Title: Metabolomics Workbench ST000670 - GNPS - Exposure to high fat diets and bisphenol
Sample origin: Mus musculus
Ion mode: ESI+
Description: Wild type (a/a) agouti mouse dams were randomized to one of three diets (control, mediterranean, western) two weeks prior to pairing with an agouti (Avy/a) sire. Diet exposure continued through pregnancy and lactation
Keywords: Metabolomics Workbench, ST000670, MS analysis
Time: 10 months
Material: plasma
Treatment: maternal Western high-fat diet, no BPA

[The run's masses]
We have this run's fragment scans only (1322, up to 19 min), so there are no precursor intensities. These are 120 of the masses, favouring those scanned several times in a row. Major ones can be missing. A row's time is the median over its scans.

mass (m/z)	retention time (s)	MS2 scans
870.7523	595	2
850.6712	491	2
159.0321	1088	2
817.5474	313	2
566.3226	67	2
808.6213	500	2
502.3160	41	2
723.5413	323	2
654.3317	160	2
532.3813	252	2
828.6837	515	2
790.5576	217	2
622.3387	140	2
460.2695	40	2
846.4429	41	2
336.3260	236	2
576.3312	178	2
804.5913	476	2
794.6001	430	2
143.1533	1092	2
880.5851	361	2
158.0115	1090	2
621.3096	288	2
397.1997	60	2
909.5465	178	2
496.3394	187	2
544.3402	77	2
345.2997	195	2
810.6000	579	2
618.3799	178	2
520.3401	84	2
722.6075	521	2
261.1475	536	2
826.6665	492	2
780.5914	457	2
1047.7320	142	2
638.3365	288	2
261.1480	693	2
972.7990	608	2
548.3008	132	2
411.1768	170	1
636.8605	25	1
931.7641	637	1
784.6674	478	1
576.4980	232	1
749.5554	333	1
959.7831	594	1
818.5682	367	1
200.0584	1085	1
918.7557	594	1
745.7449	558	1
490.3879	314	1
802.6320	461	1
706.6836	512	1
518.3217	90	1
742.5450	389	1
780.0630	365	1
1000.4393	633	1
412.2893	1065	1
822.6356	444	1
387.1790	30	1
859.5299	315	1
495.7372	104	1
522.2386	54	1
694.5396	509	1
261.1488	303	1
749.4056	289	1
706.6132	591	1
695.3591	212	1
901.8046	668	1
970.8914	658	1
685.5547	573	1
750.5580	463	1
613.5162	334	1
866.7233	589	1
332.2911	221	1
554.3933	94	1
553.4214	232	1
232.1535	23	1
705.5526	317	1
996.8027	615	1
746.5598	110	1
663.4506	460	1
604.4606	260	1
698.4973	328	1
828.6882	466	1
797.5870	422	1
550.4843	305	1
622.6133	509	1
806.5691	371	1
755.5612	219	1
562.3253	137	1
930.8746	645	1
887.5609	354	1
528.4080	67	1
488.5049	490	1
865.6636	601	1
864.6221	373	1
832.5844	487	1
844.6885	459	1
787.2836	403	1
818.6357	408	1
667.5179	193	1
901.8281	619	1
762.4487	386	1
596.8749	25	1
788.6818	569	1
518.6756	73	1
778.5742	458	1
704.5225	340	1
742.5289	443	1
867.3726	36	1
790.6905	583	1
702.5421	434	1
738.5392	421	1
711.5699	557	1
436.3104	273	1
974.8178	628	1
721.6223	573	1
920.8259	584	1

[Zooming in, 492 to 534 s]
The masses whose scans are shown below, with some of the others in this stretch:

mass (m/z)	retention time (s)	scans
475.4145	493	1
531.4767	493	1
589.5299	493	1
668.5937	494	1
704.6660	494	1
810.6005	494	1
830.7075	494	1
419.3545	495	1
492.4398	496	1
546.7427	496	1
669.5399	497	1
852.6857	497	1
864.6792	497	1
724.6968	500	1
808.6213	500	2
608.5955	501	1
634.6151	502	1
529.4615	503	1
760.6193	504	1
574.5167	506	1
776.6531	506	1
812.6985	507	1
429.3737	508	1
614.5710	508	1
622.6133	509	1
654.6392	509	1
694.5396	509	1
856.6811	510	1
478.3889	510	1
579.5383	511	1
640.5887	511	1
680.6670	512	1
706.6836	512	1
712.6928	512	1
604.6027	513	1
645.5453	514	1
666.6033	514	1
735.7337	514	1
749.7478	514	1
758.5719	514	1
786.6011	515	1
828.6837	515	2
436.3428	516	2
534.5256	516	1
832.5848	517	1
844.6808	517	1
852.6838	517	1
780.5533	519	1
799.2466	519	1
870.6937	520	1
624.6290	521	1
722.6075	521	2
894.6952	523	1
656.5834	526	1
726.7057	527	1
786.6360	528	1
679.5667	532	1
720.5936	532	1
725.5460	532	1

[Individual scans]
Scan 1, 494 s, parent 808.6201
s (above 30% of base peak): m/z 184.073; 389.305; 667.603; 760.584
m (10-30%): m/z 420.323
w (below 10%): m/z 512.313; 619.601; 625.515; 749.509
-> Tentative composition C47H87NO7P+. (p = 0.64).
Peaks: 667.603 C45H79O3+ | 389.305 C25H41O3+ | 184.073 C5H15NO4P+

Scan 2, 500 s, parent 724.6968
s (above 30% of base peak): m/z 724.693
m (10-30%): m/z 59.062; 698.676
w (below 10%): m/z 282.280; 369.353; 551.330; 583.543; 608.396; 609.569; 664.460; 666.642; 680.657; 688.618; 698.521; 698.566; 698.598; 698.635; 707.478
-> Tentative composition C49H90NO2+.

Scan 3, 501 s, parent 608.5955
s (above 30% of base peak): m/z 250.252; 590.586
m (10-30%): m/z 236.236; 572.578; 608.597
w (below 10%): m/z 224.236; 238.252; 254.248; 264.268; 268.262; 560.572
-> A weak lead: Cer 39:1;O2, C39H77NO3, [M+H]+. (p = 0.61).
Peaks: 608.597 precursor | 590.586 C39H76NO2+ loss of H2O | 572.578 C39H74NO+ loss of 2 H2O | 268.262 C17H34NO+ | 250.252 C17H32N+ | 236.236 C16H30N+

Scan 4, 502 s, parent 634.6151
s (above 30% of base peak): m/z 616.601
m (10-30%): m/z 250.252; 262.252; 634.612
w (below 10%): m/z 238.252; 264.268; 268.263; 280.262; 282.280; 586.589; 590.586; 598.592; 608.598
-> C41H80NO3+; most likely C41H79NO3 as [M+H]+. No structure assigned. (p = 0.99). Class: Sphingolipids.
Peaks: 634.612 precursor | 616.601 C41H78NO2+ loss of H2O | 598.592 C41H76NO+ loss of 2 H2O | 590.586 C39H76NO2+ loss of C2H4O | 264.268 C18H34N+ | 262.252 C18H32N+ | 250.252 C17H32N+

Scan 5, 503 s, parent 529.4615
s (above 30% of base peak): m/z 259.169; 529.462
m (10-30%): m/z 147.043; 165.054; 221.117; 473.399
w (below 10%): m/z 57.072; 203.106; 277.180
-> Tentatively CCCCCCCCCCCCCCCCCCOC(=O)C=Cc1cc(C(C)(C)C)c(O)c(C(C)(C)C)c1 or a related isomer (C35H60O3, [M+H]+). (p = 0.67).
Peaks: 529.462 precursor | 473.399 C31H53O3+ loss of C4H8 | 277.180 C17H25O3+ | 259.169 C17H23O2+ | 221.117 C13H17O3+ | 203.106 C13H15O2+ | 165.054 C9H9O3+ | 147.043 C9H7O2+

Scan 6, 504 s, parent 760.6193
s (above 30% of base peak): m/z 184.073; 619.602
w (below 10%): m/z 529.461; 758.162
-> The ion is C43H87NO7P+. (p = 0.96).
Peaks: 619.602 C41H79O3+ | 184.073 C5H15NO4P+

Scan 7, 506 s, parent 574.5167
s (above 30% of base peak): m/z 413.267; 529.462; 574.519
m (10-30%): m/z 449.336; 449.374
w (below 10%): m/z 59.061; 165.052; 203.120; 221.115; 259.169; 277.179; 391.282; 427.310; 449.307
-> The ion is C37H68NO3+. This scan alone may not settle the call.

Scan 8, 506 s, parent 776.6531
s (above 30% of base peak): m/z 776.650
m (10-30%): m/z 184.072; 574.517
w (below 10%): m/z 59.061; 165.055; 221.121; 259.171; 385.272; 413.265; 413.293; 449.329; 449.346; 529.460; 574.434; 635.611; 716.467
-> [M+H]+ of PC O-36:0, C44H90NO7P (rule-based lipid annotation). Only the total of carbons and double bonds is known.
Peaks: 776.650 precursor | 413.265 C19H42O7P+

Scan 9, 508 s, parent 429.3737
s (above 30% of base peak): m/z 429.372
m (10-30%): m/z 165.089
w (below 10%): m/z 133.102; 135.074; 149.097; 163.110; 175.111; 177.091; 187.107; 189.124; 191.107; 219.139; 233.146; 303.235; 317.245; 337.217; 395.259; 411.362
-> The ion is C29H49O2+.

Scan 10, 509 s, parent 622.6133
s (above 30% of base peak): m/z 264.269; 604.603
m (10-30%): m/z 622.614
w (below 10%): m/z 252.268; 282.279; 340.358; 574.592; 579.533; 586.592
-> ceramide; Cer 18:1;O2/22:0; C40H79NO3; [M+H]+. Double-bond positions are not determined.
Peaks: 622.614 precursor | 604.603 C40H78NO2+ loss of H2O | 586.592 C40H76NO+ loss of 2 H2O | 282.279 C18H36NO+ | 264.269 C18H34N+

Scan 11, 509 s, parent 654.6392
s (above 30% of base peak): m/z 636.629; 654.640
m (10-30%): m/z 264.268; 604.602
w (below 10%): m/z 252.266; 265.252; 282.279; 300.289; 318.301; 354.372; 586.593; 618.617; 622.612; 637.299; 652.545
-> The ion is C41H84NO4+. (p = 1.00). Class: Sphingolipids.
Peaks: 654.640 precursor | 636.629 C41H82NO3+ loss of H2O | 622.612 C40H80NO3+ loss of CH4O | 618.617 C41H80NO2+ loss of 2 H2O | 604.602 C40H78NO2+ | 586.593 C40H76NO+ | 354.372 C23H48NO+ | 318.301 C18H40NO3+ | 300.289 C18H38NO2+ | 282.279 C18H36NO+ | 264.268 C18H34N+

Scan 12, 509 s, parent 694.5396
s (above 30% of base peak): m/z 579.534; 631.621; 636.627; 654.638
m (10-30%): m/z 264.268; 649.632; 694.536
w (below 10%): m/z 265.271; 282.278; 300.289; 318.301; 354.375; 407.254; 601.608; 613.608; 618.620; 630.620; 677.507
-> Reads as inorganic or metal-containing ion. (p = 0.80)

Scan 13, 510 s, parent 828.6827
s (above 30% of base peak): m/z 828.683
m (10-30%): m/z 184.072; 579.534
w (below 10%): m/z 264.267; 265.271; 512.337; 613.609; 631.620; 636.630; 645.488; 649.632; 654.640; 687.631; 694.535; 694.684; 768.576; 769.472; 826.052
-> Level 3: PC O-40:2 | C48H94NO7P | [M+H]+. Only the total of carbons and double bonds is known.
Peaks: 828.683 precursor | 687.631 C45H83O4+ | 654.640 C41H84NO4+ | 649.632 C46H81O+ | 645.488 C36H70O7P+ | 636.630 C41H82NO3+ | 631.620 C46H79+ | 613.609 C39H81O4+ | 579.534 C37H71O4+ | 264.267 C18H34N+ | 184.072 C5H15NO4P+

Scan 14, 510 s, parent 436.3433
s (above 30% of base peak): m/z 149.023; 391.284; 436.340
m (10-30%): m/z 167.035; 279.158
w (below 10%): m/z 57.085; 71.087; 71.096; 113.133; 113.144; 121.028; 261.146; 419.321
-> C26H46NO4+; most likely C26H42O4 as [M+NH4]+. No structure assigned. (p = 0.94). Class: Benzene and substituted derivatives.
Peaks: 436.340 precursor | 391.284 C24H39O4+ loss of C2H7N | 279.158 C16H23O4+ | 149.023 C8H5O3+ | 113.133 C8H17+

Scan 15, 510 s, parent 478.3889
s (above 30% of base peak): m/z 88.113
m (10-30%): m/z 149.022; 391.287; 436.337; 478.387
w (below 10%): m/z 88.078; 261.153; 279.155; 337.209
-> Tentative composition C29H52NO4+. This scan alone may not settle the call. (p = 0.74).
Peaks: 478.387 precursor | 88.113 C5H14N+

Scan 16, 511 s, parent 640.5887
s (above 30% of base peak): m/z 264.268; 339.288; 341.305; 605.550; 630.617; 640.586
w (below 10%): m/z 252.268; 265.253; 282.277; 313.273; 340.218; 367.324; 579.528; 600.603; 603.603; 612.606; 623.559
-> The ion is C39H78NO5+. (p = 1.00).
Peaks: 640.586 precursor | 623.559 C39H75O5+ loss of NH3 | 605.550 C39H73O4+ loss of H2O + NH3 | 341.305 C21H41O3+ | 339.288 C21H39O3+ | 282.277 C18H36NO+ | 264.268 C18H34N+ | 252.268 C17H34N+

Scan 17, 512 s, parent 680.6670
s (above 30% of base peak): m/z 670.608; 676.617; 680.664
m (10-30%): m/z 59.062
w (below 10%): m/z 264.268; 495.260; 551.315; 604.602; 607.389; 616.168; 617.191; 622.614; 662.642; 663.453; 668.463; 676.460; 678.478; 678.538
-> Reads as inorganic or metal-containing ion. This scan alone may not settle the call. (p = 0.77)

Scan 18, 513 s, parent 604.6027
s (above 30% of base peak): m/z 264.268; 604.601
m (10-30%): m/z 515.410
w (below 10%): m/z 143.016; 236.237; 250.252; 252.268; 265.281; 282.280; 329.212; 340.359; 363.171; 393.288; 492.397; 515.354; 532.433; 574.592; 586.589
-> Appears at about the same time as scan 10, and the two masses fit one molecule, C40H79NO3, as [M+H]+ there and [M+H-H2O]+ here. The ion is then C40H78NO2+.
Peaks: 604.601 precursor | 586.589 C40H76NO+ loss of H2O | 282.280 C18H36NO+ | 264.268 C18H34N+ | 252.268 C17H34N+ | 250.252 C17H32N+ | 236.237 C16H30N+

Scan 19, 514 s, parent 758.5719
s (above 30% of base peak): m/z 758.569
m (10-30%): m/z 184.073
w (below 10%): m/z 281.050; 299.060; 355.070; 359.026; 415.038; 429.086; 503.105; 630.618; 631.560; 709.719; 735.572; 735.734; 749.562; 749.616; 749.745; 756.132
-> Lipid: PC 34:2 (C42H80NO8P, [M+H]+).
Peaks: 758.569 precursor | 184.073 C5H15NO4P+

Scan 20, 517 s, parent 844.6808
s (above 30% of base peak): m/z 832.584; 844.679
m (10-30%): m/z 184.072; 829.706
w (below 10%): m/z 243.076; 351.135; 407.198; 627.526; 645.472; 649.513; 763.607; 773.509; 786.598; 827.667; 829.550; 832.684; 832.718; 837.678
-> phosphatidylcholine; PC 40:1; C48H94NO8P; [M+H]+. Only the total of carbons and double bonds is known.
Peaks: 844.679 precursor | 786.598 C44H85NO8P+ loss of C4H10 | 649.513 C36H74O7P+ | 184.072 C5H15NO4P+

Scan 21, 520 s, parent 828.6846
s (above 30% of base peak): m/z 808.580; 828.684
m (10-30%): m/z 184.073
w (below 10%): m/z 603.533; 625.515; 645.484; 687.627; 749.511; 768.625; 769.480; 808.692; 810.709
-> ether phosphatidylcholine; PC O-40:2; C48H94NO7P; [M+H]+.
Peaks: 828.684 precursor | 687.627 C45H83O4+ | 625.515 C34H74O7P+ | 184.073 C5H15NO4P+

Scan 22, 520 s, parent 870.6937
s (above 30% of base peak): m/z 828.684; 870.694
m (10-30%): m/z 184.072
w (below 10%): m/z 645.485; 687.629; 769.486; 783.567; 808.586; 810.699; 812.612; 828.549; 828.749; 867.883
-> C50H97NO8P+; most likely C50H96NO8P as [M+H]+. No structure assigned. (p = 0.92).
Peaks: 870.694 precursor | 828.684 C48H95NO7P+ loss of C2H2O | 184.072 C5H15NO4P+

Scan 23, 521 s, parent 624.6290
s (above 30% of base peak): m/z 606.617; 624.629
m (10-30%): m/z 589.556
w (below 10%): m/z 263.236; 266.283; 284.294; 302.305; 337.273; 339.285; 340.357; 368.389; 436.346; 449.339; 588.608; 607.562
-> C40H81NO3, [M+H]+: Cer 40:0;O2 or an isomer (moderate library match). Only the total of carbons and double bonds is known.
Peaks: 624.629 precursor | 606.617 C40H80NO2+ loss of H2O | 588.608 C40H78NO+ loss of 2 H2O | 368.389 C24H50NO+ | 340.357 C22H46NO+ | 302.305 C18H40NO2+ | 284.294 C18H38NO+ | 266.283 C18H36N+

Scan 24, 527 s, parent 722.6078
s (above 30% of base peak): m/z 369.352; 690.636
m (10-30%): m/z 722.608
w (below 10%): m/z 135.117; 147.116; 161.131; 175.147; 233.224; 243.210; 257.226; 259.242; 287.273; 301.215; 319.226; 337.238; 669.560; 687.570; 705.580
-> Lipid CE 20:4;O2 (C47H76O4, [M+NH4]+); chains and positions are not fixed. (p = 0.91).
Peaks: 722.608 precursor | 687.570 C47H75O3+ loss of H2O + NH3 | 369.352 C27H45+

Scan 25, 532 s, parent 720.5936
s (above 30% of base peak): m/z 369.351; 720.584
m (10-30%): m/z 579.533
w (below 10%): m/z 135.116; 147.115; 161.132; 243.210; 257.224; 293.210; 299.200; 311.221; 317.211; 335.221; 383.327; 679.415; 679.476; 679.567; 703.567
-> C47H78NO4+; most likely C47H74O4 as [M+NH4]+. No structure assigned. (p = 0.98).
Chance of each structure for C47H74O4 [M+NH4]+: CCCCCC(O)C=CC1C(=O)C=CC1CC=CCCCC(=O)OC1CCC2(C)C(=CCC3C2CCC2(C)C(C(C)CCCC(C)C)CCC32)C1, p=0.60 | something else, p=0.40
Peaks: 720.584 precursor | 703.567 C47H75O4+ loss of NH3 | 679.567 C45H75O4+ loss of C2H3N | 579.533 C37H71O4+ | 369.351 C27H45+ | 335.221 C20H31O4+ | 317.211 C20H29O3+

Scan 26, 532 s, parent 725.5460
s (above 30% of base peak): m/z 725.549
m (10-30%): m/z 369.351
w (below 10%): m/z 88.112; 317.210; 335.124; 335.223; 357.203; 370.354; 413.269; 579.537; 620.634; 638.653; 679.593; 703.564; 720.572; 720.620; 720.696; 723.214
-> Appears at about the same time as scan 25, and together they fit one molecule, C47H74O4, as [M+NH4]+ there and [M+Na]+ here. [M+Na]+ of C47H74O4; best candidate, uncertain: CCCCCC(O)C=CC1C(=O)C=CC1CC=CCCCC(=O)OC1CCC2(C)C(=CCC3C2CCC2(C)C(C(C)CCCC(C)C)CCC32)C1. (p = 0.59). Class: Steroids and steroid derivatives. Another ion of the same compound would help confirm this.
Peaks: 725.549 precursor | 357.203 C20H30NaO4+ | 335.223 C20H31O4+ | 335.124 C19H20NaO4+

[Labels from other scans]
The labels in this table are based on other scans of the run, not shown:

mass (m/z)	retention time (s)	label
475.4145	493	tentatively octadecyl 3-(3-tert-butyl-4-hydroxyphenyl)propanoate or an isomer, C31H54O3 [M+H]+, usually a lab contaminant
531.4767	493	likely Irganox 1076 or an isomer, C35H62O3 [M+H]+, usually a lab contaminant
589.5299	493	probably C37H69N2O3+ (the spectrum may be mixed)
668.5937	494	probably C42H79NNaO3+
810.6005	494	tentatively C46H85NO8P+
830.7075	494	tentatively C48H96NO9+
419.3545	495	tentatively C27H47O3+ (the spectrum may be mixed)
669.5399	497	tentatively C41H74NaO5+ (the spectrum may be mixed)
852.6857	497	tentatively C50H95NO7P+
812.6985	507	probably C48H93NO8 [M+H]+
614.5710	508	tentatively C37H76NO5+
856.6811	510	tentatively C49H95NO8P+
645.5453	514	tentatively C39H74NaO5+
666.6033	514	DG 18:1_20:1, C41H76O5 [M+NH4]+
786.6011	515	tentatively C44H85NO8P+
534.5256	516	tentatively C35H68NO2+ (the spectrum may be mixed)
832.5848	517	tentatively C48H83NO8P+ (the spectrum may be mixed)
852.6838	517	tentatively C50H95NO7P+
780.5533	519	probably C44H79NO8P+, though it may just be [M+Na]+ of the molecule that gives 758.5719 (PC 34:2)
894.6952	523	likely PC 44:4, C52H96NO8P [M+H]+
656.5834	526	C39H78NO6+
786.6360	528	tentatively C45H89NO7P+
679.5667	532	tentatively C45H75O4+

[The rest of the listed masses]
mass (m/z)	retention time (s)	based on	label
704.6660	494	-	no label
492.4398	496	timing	probably [M+NH4]+ of the molecule that gives 475.4145 (C31H54O3), usually a lab contaminant
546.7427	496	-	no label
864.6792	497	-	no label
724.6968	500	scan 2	tentatively C49H90NO2+
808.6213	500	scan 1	tentatively C47H87NO7P+
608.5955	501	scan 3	tentatively Cer 39:1;O2, C39H77NO3 [M+H]+
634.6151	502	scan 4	probably C41H79NO3 [M+H]+
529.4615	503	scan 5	tentatively CCCCCCCCCCCCCCCCCCOC(=O)C=Cc1cc(C(C)(C)C)c(O)c(C(C)(C)C)c1 or an isomer, C35H60O3 [M+H]+, usually a lab contaminant
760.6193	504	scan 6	C43H87NO7P+
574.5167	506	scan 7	probably C37H68NO3+
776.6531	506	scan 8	PC O-36:0, C44H90NO7P [M+H]+
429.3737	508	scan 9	probably C29H49O2+
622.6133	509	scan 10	Cer 18:1;O2/22:0, C40H79NO3 [M+H]+
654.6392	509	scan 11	C41H84NO4+
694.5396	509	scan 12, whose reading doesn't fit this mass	no label
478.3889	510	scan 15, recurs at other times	tentatively C29H52NO4+ (perhaps background, or a peak's tail)
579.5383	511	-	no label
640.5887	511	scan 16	C39H78NO5+
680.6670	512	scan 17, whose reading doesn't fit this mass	no label
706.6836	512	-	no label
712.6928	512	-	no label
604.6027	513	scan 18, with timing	probably [M+H-H2O]+ of the molecule that gives 622.6133 (Cer 18:1;O2/22:0)
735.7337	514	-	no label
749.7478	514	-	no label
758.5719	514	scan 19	PC 34:2, C42H80NO8P [M+H]+
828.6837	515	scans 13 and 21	PC O-40:2, C48H94NO7P [M+H]+
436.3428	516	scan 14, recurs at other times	probably C26H42O4 [M+NH4]+ (perhaps background, or a peak's tail)
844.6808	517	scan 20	PC 40:1, C48H94NO8P [M+H]+
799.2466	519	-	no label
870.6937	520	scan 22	probably C50H96NO8P [M+H]+
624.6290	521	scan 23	tentatively Cer 40:0;O2 or an isomer, C40H81NO3 [M+H]+
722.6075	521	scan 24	CE 20:4;O2, C47H76O4 [M+NH4]+
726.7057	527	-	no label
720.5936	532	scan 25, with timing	probably [M+NH4]+ of the molecule that gives 725.5460 (C47H74O4)
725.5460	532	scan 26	tentatively CCCCCC(O)C=CC1C(=O)C=CC1CC=CCCCC(=O)OC1CCC2(C)C(=CCC3C2CCC2(C)C(C(C)CCCC(C)C)CCC32)C1, C47H74O4 [M+Na]+

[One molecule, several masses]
- At 493 s, 2 masses probably come from one molecule, tentatively octadecyl 3-(3-tert-butyl-4-hydroxyphenyl)propanoate or an isomer (C31H54O3), usually a lab contaminant: 475.4145 [M+H]+ and 492.4398 [M+NH4]+.
- At 509 s, 2 masses probably come from one molecule, Cer 18:1;O2/22:0 (C40H79NO3): 622.6133 [M+H]+ and 604.6027 [M+H-H2O]+.
- At 532 s, 2 masses probably come from one molecule, tentatively CCCCCC(O)C=CC1C(=O)C=CC1CC=CCCCC(=O)OC1CCC2(C)C(=CCC3C2CCC2(C)C(C(C)CCCC(C)C)CCC32)C1 (C47H74O4): 725.5460 [M+Na]+ and 720.5936 [M+NH4]+.